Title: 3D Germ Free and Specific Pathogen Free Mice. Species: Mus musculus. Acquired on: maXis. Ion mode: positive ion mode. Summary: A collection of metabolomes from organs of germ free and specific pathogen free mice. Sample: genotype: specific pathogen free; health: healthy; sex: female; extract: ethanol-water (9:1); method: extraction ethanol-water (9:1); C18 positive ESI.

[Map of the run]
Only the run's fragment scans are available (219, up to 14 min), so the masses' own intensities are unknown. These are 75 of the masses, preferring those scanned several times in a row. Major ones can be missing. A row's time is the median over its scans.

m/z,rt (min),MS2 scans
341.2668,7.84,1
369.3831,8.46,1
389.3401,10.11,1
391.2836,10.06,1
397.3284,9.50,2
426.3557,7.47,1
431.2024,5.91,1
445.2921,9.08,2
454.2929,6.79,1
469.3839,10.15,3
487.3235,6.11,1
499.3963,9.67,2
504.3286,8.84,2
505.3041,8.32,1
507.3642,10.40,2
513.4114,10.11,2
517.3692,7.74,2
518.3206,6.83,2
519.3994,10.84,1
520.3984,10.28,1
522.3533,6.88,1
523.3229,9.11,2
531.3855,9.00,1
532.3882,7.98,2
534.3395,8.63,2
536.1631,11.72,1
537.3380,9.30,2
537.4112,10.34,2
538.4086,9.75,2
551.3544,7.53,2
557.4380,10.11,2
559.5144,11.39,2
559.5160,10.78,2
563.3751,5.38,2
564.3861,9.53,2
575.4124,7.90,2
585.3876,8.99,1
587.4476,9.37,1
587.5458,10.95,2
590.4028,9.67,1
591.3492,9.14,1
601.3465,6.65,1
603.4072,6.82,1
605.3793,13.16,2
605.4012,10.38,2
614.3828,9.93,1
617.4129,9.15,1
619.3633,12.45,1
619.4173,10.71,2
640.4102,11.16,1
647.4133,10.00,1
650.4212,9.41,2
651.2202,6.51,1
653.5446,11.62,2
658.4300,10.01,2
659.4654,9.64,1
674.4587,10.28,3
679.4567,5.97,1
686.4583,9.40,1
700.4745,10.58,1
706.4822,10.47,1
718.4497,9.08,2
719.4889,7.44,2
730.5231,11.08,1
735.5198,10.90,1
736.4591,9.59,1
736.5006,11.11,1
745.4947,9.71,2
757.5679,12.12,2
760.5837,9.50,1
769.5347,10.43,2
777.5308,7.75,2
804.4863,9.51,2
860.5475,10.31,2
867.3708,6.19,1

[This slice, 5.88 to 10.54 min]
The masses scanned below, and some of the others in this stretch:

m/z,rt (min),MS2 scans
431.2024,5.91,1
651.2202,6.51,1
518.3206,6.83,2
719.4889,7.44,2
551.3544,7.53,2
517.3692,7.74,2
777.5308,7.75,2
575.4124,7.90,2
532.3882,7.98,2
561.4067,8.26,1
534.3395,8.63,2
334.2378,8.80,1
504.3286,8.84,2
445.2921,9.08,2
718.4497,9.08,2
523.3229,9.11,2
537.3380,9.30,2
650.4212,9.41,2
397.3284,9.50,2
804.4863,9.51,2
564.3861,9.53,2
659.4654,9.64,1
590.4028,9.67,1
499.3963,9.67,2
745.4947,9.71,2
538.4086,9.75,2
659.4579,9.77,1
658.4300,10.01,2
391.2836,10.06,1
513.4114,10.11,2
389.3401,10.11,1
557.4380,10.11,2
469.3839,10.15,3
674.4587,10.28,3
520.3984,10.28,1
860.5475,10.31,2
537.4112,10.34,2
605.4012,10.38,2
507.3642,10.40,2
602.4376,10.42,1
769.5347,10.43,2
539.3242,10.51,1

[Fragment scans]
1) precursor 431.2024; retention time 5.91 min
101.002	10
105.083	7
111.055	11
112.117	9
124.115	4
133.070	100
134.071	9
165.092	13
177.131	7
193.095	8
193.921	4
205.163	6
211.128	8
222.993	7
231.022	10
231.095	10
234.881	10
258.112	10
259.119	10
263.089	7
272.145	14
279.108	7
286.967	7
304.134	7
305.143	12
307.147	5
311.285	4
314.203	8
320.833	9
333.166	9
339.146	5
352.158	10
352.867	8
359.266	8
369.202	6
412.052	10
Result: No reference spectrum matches. No confident formula. Low-mass fragments fit 165.092 C10H13O2+, 111.055 C5H7N2O+.

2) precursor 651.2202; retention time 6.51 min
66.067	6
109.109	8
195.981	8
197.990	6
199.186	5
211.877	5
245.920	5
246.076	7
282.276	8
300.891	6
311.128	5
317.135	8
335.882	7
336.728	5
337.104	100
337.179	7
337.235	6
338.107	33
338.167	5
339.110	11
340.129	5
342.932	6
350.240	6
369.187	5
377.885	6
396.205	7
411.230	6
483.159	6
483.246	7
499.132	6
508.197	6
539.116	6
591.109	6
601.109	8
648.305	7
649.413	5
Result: Ion formula probably C36H36NaO10+.
Peak formulas, by exact mass:
- m/z 311.128 C19H19O4+
- m/z 317.135 C16H22NaO5+
- m/z 337.104 C18H18NaO5+

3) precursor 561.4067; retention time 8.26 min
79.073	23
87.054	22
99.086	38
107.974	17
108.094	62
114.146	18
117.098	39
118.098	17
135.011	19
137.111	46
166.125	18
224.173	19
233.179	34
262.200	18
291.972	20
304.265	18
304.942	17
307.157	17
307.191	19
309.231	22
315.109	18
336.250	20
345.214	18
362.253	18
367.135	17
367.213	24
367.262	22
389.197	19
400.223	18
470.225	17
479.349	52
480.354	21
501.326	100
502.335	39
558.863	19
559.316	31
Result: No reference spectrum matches. No confident formula. Losses from the precursor: C3H9N to 502.335. Low-mass fragments fit 118.098 C4H12N3O+.

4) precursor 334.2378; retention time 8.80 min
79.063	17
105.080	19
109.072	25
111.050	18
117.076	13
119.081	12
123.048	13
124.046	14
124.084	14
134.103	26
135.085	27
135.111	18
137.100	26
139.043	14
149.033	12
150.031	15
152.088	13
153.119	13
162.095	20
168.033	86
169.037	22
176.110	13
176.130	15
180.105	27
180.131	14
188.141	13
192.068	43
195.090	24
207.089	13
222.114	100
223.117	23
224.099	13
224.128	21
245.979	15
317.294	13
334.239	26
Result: Ion formula probably C20H32NO3+. Some main peaks are unassigned, so the spectrum may be mixed.

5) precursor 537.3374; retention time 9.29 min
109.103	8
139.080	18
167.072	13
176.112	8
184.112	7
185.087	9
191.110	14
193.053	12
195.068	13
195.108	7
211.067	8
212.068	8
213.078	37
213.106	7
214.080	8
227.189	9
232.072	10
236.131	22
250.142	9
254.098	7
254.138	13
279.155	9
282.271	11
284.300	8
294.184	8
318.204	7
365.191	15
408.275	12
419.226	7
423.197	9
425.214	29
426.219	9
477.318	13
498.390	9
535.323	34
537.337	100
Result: Ion formula probably C28H50NaO8+. This spectrum alone may not be enough to confirm it.

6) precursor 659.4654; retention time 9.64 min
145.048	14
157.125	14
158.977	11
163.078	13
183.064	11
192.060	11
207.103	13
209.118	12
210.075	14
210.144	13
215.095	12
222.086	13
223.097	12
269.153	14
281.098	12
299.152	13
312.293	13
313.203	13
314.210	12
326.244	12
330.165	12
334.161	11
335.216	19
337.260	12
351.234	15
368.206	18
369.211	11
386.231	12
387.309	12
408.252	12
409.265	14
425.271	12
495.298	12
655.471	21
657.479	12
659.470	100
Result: Ion formula probably C34H68NaO10+. Another ion of the same compound would help confirm this.

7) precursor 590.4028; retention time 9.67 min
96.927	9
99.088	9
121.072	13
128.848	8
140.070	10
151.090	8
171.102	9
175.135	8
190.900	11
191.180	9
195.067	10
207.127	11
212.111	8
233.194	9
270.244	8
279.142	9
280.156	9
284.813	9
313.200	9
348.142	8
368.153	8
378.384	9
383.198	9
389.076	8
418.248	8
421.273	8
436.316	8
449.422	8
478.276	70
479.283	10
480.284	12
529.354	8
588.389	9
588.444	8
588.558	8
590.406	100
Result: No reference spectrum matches. No confident formula. Low-mass fragments fit 171.102 C9H15O3+.

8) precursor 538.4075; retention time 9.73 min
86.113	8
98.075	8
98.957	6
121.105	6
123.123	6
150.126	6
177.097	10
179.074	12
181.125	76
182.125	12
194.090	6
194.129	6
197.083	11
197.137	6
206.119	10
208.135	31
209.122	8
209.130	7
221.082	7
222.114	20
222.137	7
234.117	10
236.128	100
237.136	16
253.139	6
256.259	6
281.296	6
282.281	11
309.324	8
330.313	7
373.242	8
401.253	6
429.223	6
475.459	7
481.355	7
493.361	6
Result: Ion formula probably C31H56NO6+. A better scan would help confirm this.

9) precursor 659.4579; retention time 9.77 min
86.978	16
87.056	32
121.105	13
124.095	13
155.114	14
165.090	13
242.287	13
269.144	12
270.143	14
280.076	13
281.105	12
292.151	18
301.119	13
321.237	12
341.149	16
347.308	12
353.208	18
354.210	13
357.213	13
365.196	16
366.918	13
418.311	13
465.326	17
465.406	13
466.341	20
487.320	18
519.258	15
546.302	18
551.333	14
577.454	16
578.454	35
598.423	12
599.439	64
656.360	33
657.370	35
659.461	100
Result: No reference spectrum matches. No confident formula. Losses from the precursor: C2H4O2 to 599.439. Low-mass fragments fit 87.056 C3H7N2O+.

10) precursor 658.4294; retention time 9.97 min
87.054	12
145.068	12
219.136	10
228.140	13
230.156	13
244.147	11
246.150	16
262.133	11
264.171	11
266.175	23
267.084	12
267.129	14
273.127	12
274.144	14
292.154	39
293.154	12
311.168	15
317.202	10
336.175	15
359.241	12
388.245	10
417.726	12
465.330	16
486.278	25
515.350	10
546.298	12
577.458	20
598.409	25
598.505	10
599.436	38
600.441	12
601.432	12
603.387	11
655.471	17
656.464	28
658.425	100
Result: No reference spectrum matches. No confident formula. Losses from the precursor: C2H4O2 to 598.409. Low-mass fragments fit 87.054 C3H7N2O+.

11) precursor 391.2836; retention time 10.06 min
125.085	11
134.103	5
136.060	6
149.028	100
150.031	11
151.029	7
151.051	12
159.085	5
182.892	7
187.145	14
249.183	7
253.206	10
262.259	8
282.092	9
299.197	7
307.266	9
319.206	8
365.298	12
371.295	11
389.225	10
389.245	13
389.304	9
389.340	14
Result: Ion formula C24H39O4+; adduct and structure open. A better scan would help confirm this. Some main peaks are unassigned, so the spectrum may be mixed.

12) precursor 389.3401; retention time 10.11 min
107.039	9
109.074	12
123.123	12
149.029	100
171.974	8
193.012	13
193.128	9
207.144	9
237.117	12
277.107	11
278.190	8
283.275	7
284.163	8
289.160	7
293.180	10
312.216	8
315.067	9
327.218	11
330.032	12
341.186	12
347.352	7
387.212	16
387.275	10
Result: Ion formula probably C24H46NaO2+. Another ion of the same compound would help confirm this. Some main peaks are unassigned, so the spectrum may be mixed.

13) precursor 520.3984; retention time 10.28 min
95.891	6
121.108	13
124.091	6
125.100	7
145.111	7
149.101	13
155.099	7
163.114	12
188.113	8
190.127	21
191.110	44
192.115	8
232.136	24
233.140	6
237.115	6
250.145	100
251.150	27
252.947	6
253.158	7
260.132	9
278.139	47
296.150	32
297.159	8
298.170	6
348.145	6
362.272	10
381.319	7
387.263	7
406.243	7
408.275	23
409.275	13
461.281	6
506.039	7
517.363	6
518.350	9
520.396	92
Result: Ion formula probably C31H54NO5+. A better scan would help confirm this.
Peak formulas, by exact mass:
- m/z 250.145 C14H20NO3+
- m/z 253.158 C18H21O+
- m/z 278.139 C15H20NO4+
- m/z 296.150 C15H22NO5+
- m/z 408.275 C23H38NO5+ loss of C8H16
- m/z 520.396 precursor

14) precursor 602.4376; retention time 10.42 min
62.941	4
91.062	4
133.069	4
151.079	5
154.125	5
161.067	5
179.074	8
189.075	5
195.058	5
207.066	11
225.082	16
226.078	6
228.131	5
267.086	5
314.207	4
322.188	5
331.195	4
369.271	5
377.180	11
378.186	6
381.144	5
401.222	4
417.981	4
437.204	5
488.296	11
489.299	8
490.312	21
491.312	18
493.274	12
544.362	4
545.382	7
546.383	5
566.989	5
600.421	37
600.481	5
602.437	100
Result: Ion formula probably C34H61NNaO6+.

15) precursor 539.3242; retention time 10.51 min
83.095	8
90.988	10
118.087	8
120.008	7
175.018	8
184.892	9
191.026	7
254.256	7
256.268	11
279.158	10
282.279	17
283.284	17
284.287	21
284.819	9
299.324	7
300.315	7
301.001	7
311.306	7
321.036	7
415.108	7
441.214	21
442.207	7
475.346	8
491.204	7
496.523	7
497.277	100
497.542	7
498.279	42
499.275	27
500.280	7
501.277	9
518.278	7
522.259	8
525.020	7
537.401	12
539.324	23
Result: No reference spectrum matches. No confident formula. Losses from the precursor: C3H6 to 497.277. Low-mass fragments fit 118.087 C5H12NO2+.

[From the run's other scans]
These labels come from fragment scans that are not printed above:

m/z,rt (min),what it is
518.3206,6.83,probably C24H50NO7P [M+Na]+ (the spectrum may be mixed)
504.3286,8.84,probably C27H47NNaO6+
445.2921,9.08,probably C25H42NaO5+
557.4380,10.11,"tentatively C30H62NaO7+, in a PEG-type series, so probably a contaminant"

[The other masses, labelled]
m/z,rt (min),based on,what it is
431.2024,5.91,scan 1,unknown
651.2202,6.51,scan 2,tentatively C36H36NaO10+
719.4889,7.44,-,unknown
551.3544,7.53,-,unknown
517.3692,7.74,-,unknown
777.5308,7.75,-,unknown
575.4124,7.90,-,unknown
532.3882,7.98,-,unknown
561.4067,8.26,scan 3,unknown
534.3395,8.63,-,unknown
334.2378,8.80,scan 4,tentatively C20H32NO3+ (the spectrum may be mixed)
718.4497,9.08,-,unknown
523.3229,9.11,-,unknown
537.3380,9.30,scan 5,tentatively C28H50NaO8+
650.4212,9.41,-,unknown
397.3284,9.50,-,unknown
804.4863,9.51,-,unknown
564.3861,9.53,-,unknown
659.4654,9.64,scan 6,tentatively C34H68NaO10+
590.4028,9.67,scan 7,unknown
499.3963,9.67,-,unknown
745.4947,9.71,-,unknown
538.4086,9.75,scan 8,tentatively C31H56NO6+
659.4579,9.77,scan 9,unknown
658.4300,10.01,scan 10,unknown
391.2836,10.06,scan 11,probably C24H39O4+ (the spectrum may be mixed)
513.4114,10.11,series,"likely an ethoxylated polymer, one of a series with steps of C2H4O"
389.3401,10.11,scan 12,tentatively C24H46NaO2+ (the spectrum may be mixed)
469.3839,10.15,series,"likely an ethoxylated polymer, one of a series with steps of C2H4O"
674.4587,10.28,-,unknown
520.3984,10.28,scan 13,tentatively C31H54NO5+
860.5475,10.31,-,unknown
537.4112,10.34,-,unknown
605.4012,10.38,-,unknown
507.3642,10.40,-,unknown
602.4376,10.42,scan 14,tentatively C34H61NNaO6+
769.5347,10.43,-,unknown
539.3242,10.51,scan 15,unknown